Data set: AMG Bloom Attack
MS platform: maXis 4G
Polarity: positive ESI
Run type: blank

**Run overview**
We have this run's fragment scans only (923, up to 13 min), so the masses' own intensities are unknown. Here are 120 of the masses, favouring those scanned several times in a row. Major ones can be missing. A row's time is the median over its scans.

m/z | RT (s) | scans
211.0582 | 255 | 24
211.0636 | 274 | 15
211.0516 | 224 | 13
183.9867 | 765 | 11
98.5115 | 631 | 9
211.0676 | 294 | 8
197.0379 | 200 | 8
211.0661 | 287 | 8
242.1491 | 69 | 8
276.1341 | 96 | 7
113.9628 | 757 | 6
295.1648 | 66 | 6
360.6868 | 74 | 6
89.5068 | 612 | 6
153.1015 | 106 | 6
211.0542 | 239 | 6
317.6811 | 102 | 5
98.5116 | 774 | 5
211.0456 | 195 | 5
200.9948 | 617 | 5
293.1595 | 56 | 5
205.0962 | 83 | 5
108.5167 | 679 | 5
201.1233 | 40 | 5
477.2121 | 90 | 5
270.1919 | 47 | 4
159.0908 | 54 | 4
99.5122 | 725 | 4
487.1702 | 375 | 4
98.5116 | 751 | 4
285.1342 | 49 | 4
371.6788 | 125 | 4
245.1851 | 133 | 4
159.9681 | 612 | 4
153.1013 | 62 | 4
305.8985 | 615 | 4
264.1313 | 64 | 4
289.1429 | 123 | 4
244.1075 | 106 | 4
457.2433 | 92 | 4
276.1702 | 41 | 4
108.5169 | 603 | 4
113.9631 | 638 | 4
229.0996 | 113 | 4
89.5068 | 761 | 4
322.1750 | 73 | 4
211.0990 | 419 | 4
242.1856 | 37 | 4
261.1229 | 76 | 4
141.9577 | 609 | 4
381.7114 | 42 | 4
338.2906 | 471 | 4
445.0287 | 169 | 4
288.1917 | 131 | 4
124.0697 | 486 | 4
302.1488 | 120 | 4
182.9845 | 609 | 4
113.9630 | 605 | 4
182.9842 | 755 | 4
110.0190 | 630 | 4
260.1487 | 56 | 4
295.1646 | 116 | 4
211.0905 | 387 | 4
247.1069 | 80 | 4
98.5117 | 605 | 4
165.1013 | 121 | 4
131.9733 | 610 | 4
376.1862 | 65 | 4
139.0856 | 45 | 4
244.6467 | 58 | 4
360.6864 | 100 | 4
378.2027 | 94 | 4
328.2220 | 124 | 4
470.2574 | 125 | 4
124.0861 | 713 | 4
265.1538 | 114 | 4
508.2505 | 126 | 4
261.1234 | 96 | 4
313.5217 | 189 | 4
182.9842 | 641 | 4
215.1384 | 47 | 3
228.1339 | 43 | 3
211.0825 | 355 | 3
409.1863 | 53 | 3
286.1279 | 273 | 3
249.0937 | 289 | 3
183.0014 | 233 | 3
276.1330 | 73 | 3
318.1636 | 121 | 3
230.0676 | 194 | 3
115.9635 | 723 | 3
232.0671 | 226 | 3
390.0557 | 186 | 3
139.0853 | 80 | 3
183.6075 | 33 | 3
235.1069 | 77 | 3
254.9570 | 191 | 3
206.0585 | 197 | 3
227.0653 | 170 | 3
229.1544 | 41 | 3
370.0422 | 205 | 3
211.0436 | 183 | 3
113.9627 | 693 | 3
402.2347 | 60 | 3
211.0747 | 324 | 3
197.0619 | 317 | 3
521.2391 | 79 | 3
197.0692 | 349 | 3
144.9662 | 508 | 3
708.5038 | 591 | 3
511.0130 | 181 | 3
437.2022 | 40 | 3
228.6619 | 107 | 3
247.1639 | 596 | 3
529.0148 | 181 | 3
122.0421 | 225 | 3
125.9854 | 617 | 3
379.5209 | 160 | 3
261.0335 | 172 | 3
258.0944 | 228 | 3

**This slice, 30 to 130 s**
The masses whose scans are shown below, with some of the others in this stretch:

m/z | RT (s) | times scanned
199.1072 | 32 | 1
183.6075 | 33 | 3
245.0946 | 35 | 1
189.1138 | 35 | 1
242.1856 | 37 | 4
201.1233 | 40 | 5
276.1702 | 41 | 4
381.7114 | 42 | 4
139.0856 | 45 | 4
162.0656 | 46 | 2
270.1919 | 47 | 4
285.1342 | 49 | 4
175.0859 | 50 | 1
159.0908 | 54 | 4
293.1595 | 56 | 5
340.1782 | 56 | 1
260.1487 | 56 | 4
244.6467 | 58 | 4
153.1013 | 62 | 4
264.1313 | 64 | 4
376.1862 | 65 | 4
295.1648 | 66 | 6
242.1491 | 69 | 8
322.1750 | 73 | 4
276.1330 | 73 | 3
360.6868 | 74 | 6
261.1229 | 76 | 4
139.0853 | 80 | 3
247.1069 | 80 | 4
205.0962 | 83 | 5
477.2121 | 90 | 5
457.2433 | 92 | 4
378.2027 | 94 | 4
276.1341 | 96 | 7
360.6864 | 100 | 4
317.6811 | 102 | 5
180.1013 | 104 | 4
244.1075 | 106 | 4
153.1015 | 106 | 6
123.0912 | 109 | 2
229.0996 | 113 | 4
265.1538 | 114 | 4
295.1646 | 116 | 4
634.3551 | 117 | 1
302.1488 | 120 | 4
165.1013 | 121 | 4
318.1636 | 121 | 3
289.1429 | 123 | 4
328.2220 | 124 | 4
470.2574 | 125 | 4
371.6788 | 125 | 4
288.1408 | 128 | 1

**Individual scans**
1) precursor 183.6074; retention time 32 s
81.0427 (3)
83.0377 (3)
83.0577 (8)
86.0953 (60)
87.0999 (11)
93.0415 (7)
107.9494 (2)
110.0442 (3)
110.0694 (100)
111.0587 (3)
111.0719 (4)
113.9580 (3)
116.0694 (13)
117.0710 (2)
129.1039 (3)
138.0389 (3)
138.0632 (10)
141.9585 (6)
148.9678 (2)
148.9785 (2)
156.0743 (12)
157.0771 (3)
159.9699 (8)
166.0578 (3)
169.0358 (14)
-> No confident formula. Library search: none.

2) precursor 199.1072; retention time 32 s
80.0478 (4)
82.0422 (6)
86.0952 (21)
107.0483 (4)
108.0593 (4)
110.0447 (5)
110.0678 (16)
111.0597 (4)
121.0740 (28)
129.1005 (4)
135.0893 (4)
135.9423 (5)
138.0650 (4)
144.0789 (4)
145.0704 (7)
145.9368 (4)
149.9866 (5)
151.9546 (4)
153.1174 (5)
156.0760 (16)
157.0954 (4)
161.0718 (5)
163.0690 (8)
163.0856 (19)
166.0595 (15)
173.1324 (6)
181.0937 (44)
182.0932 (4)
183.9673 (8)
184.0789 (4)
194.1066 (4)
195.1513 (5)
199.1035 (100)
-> Losses from the precursor: 2 H2O to 163.0856, CH2O2 + H2O to 135.0893. By mass alone: 86.0952 C5H12N+. Commonly read as 86.0952 (leucine or isoleucine immonium), though other structures fit. No confident formula. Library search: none.

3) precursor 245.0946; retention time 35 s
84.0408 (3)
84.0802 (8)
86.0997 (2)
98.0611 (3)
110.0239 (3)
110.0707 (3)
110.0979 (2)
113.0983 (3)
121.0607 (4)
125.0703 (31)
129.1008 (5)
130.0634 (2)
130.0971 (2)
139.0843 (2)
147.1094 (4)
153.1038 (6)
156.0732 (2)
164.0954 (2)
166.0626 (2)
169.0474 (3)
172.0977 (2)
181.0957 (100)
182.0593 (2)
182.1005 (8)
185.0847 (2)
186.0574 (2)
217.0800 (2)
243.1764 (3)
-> Tentatively Cyclo(L-Pro-OMet), C[S+]([O-])CCC1NC(=O)C2CCCN2C1=O or a related isomer (C10H16N2O3S, [M+H]+). Class: Carboxylic acids and derivatives.
Annotated peaks:
84.0802 C5H10N+
125.0703 C6H9N2O+
129.1008 C6H13N2O+
181.0957 C9H13N2O2+ (loss of CH4OS)

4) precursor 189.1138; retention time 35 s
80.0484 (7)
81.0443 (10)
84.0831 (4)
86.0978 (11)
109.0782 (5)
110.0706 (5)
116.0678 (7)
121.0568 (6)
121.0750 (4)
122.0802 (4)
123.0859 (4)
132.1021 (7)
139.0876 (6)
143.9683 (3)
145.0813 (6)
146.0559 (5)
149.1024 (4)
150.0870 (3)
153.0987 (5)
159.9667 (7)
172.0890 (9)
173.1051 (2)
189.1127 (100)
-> Best ion formula, uncertain: C10H13N4+. A better scan would help confirm this.

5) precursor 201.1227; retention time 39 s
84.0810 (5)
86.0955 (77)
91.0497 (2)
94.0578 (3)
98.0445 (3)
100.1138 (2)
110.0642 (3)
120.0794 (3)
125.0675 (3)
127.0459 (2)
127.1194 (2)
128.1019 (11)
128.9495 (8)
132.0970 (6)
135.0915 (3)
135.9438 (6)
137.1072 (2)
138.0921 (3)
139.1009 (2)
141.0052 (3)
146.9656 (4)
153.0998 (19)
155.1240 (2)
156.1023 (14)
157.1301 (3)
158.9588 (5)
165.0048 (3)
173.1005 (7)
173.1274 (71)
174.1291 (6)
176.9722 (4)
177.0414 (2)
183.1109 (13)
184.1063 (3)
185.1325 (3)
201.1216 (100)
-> Ion C9H17N2O3+, likely [M+H]+ of C9H16N2O3; structure open. A better scan would help confirm this.
Annotated peaks:
84.0810 C5H10N+
86.0955 C5H12N+
156.1023 C8H14NO2+ (loss of CH3NO)
173.1274 C8H17N2O2+ (loss of CO)
183.1109 C9H15N2O2+ (loss of H2O)
201.1216 C9H17N2O3+ (precursor)
Ranked candidates for C9H16N2O3 [M+H]+:
CC(C)CC1N=C(O)C(CO)N=C1O, p=12%
something else, p=88%

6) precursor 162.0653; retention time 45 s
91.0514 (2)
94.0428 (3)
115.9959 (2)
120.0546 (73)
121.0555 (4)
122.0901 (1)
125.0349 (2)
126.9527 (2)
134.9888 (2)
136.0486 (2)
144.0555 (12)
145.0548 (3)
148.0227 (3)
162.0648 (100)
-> Ion C8H8N3O+, likely [M+H]+ of C8H7N3O; structure open. A better scan would help confirm this.
Annotated peaks:
120.0546 C6H6N3+ (loss of C2H2O)
144.0555 C8H6N3+ (loss of H2O)
162.0648 C8H8N3O+ (precursor)
Ranked candidates for C8H7N3O [M+H]+:
4-Acetylimidazo[4,5-c]pyridine, CC(=O)c1nccc2nc[nH]c12, p=17%
1-(7H-pyrrolo[2,3-d]pyrimidin-4-yl)ethanone, CC(=O)c1ncnc2[nH]ccc12, p=3%
something else, p=80%

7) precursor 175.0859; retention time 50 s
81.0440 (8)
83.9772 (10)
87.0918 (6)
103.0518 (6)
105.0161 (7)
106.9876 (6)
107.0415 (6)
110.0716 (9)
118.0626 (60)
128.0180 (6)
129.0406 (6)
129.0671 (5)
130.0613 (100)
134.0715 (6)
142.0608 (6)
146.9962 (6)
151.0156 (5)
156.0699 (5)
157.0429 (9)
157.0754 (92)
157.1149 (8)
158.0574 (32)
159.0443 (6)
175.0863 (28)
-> Ion formula C10H11N2O+; adduct and structure open. A better scan would help confirm this. Some main peaks are unassigned, so the spectrum may be mixed.

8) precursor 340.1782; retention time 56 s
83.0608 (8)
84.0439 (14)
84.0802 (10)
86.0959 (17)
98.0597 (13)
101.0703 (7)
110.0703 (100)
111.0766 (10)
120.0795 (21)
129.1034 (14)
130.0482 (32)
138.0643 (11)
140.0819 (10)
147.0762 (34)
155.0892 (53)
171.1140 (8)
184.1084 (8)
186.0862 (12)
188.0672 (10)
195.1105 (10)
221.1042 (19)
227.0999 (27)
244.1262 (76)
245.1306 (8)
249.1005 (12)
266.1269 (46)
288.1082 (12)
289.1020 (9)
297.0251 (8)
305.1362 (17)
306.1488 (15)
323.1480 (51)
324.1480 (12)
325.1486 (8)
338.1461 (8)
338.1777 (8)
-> [M+H]+ of C18H21N5O2; best candidate, uncertain: Alogliptin, Cn1c(=O)cc(N2CCCC(N)C2)n(Cc2ccccc2C#N)c1=O. A better scan would help confirm this.
Annotated peaks:
83.0608 C4H7N2+
84.0439 C4H6NO+
84.0802 C5H10N+
86.0959 C5H12N+
98.0597 C5H8NO+
101.0703 C4H9N2O+
110.0703 C5H8N3+
120.0795 C8H10N+
129.1034 C6H13N2O+
138.0643 C6H8N3O+
140.0819 C6H10N3O+
171.1140 C8H15N2O2+
184.1084 C8H14N3O2+
221.1042 C10H13N4O2+
249.1005 C16H13N2O+ (loss of C2H9N3O)
266.1269 C16H16N3O+ (loss of C2H6N2O)
305.1362 C18H17N4O+ (loss of H2O + NH3)
323.1480 C18H19N4O2+ (loss of NH3)
324.1480 C17H18N5O2+ (loss of CH4)
Ranked candidates for C18H21N5O2 [M+H]+:
Alogliptin, Cn1c(=O)cc(N2CCCC(N)C2)n(Cc2ccccc2C#N)c1=O, p=56%
something else, p=44%

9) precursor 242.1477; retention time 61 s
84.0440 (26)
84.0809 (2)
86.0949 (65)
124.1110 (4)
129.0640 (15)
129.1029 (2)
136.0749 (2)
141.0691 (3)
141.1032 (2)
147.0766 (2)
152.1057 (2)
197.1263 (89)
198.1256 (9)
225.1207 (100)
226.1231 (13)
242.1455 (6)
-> Tentatively CC(C)CC1NC(=O)C(CCC(N)=O)NC1=O or a related isomer (C11H19N3O3, [M+H]+). Class: Carboxylic acids and derivatives.
Annotated peaks:
84.0440 C4H6NO+
86.0949 C5H12N+
129.0640 C5H9N2O2+
197.1263 C10H17N2O2+ (loss of CH3NO)
225.1207 C11H17N2O3+ (loss of NH3)

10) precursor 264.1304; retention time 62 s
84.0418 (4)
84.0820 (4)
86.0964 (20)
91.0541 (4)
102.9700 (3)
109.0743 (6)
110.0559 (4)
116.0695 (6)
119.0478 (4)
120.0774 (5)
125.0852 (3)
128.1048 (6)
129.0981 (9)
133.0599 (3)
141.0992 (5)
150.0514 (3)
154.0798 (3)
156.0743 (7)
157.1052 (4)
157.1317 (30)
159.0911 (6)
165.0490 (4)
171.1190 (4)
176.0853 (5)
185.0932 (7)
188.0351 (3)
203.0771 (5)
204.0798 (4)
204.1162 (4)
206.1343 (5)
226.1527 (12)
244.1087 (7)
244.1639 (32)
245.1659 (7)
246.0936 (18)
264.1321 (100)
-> Ion formula C11H19N3NaO3+; adduct and structure open. This ion alone may not settle the call.

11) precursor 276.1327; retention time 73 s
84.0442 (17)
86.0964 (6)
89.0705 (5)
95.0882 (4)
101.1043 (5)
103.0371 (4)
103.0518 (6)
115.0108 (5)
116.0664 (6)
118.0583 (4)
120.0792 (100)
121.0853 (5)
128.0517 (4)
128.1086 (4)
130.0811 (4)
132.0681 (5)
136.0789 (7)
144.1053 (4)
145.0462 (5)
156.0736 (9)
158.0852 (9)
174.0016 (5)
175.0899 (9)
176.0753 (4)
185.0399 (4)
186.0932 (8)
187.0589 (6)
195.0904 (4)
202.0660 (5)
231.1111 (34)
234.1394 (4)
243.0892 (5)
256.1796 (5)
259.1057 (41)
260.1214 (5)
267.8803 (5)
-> Ion formula C14H18N3O3+; adduct and structure open. Class: Carboxylic acids and derivatives. A better scan would help confirm this.
Annotated peaks:
84.0442 C4H6NO+
86.0964 C5H12N+
89.0705 C3H9N2O+
120.0792 C8H10N+
195.0904 C13H11N2+
231.1111 C13H15N2O2+ (loss of CH3NO)
259.1057 C14H15N2O3+ (loss of NH3)

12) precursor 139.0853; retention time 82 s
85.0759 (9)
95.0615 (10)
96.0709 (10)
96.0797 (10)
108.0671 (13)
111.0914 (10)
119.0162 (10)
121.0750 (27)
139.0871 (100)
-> Best ion formula, uncertain: C7H11N2O+. A better scan would help confirm this.
Annotated peaks:
85.0759 C4H9N2+ (loss of C3H2O)
95.0615 C5H7N2+ (loss of C2H4O)
96.0797 C6H10N+ (loss of HNCO)
111.0914 C6H11N2+ (loss of CO)
121.0750 C7H9N2+ (loss of H2O)
139.0871 C7H11N2O+ (precursor)

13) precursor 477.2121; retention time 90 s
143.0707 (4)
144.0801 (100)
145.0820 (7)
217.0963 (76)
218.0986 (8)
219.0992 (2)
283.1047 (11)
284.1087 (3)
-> Best ion formula, uncertain: C26H29N4O5+.
Annotated peaks:
143.0707 C7H11O3+
144.0801 C10H10N+
217.0963 C12H13N2O2+

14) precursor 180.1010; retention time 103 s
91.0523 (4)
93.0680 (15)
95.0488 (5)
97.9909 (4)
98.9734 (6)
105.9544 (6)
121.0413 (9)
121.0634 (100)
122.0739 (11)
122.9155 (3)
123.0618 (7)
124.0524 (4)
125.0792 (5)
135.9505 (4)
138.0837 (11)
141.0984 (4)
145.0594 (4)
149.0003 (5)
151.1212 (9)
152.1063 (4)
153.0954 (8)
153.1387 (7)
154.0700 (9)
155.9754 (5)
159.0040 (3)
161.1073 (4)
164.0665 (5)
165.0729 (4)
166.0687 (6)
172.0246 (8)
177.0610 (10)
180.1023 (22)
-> Best ion formula, uncertain: C10H14NO2+.
Annotated peaks:
93.0680 C7H9+ (loss of C3H5NO2)
95.0488 C6H7O+ (loss of C4H7NO)
121.0634 C8H9O+ (loss of C2H5NO)
152.1063 C9H14NO+ (loss of CO)
180.1023 C10H14NO2+ (precursor)

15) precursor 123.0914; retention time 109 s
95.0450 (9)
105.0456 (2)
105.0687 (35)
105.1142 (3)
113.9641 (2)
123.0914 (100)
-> Best ion formula, uncertain: C7H11N2+. A better scan would help confirm this.

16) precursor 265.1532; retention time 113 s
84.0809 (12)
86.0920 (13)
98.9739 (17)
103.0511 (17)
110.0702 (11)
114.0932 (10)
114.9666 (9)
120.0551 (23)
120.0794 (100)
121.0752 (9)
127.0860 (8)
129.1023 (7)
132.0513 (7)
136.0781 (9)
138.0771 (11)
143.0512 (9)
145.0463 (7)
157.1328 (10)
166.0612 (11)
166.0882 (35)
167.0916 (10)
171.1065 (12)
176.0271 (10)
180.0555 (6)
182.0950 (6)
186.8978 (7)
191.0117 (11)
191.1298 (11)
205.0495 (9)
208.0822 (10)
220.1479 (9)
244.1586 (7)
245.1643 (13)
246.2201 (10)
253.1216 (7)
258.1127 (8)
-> Ion C14H21N2O3+, likely [M+H]+ of C14H20N2O3; structure open. A better scan would help confirm this.
Annotated peaks:
84.0809 C5H10N+
103.0511 C3H7N2O2+
120.0794 C8H10N+
121.0752 C7H9N2+
127.0860 C6H11N2O+
129.1023 C6H13N2O+
157.1328 C8H17N2O+
182.0950 C13H12N+

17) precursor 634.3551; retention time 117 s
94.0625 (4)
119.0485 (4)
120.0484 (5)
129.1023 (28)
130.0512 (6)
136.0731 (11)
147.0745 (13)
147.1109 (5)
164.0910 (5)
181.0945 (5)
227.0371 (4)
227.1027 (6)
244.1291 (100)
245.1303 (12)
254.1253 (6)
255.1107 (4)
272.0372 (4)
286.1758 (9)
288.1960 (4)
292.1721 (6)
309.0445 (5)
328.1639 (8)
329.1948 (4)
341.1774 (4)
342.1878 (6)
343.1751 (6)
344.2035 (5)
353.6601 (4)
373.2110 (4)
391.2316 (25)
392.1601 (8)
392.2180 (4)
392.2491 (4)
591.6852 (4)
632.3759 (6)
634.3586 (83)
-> Ion C30H48N7O8+, likely [M+H]+ of C30H47N7O8; structure open. Class: Carboxylic acids and derivatives. A better scan would help confirm this.
Annotated peaks:
119.0485 C8H7O+
129.1023 C6H13N2O+
130.0512 C5H8NO3+
288.1960 C18H26NO2+
392.2491 C16H34N5O6+
634.3586 C30H48N7O8+ (precursor)
Ranked candidates for C30H47N7O8 [M+H]+:
CC(C)C(NC(=O)C(CCCCN)NC(=O)C(N)Cc1ccc(O)cc1)C(=O)N1CCCC1C(=O)NC(CCC(N)=O)C(=O)O (in silico), p=17%
CC(C)C(NC(=O)C(Cc1ccc(O)cc1)NC(=O)C(N)CCCCN)C(=O)N1CCCC1C(=O)NC(CCC(N)=O)C(=O)O (in silico), p=3%
something else, p=80%

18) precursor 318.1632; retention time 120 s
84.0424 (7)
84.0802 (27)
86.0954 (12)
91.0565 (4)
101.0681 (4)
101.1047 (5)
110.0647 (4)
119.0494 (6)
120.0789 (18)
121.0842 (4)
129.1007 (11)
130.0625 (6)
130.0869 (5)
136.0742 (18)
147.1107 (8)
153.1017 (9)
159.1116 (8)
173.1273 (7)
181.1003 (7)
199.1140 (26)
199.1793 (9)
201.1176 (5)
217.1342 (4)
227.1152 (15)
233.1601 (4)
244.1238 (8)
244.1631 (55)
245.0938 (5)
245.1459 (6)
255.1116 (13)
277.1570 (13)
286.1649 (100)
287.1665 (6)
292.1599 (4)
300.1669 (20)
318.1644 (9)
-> Losses from the precursor: C2H2O3 to 244.1631. By mass alone: 86.0954 C5H12N+, 84.0802 C5H10N+. Commonly read as 84.0802 (lysine or pipecolate immonium), though other structures fit. No confident formula. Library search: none.

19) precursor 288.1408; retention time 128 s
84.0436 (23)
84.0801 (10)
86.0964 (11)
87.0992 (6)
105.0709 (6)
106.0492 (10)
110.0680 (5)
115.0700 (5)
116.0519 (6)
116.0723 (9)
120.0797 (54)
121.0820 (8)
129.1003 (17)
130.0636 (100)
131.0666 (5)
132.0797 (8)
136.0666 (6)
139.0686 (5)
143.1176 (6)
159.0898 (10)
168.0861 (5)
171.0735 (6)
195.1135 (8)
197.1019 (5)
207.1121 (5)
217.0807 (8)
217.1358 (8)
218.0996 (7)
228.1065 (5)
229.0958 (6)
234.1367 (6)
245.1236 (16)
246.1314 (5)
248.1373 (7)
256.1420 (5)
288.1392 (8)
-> By mass alone: 106.0492 C3H8NO3+, 86.0964 C5H12N+, 84.0801 C5H10N+. No confident formula. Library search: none.

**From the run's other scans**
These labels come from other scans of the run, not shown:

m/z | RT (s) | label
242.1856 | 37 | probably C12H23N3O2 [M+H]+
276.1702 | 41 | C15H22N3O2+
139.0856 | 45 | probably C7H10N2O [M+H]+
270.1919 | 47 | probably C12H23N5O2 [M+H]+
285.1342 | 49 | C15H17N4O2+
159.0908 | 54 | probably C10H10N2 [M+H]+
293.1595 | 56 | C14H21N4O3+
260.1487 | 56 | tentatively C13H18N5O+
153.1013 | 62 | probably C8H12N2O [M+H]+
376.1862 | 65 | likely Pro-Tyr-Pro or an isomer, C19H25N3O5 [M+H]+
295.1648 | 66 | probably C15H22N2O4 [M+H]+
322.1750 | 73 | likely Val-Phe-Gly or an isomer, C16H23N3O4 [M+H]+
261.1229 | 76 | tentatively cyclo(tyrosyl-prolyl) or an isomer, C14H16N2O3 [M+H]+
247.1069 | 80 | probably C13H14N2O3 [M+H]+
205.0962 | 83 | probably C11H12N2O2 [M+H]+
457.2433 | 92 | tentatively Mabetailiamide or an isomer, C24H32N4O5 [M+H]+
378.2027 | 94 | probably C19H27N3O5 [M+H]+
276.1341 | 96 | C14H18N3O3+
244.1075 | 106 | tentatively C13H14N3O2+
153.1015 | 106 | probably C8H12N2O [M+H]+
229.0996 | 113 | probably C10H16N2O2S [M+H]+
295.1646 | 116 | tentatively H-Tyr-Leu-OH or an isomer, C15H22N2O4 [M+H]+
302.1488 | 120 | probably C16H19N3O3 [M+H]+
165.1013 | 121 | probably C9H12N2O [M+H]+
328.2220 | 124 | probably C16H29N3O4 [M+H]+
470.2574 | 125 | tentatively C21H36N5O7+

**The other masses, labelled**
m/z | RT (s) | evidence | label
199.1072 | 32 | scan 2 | unknown
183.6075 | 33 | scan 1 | unknown
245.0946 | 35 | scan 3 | tentatively Cyclo(L-Pro-OMet) or an isomer, C10H16N2O3S [M+H]+
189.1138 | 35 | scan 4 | tentatively C10H13N4+
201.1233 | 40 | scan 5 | probably C9H16N2O3 [M+H]+
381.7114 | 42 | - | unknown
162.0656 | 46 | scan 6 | probably C8H7N3O [M+H]+
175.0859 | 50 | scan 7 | probably C10H11N2O+ (the spectrum may be mixed)
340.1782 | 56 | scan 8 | tentatively Alogliptin, C18H21N5O2 [M+H]+
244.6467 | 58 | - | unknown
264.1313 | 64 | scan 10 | probably C11H19N3NaO3+
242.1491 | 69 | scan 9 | tentatively CC(C)CC1NC(=O)C(CCC(N)=O)NC1=O or an isomer, C11H19N3O3 [M+H]+
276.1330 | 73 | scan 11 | probably C14H18N3O3+
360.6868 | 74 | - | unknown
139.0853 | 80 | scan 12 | tentatively C7H11N2O+
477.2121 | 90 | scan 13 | tentatively C26H29N4O5+
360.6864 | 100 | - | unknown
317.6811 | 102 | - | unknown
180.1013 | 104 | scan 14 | tentatively C10H14NO2+
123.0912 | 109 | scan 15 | tentatively C7H11N2+
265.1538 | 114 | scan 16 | probably C14H20N2O3 [M+H]+
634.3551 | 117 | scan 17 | probably C30H47N7O8 [M+H]+
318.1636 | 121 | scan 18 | unknown
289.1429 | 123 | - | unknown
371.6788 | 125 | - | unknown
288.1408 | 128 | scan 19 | unknown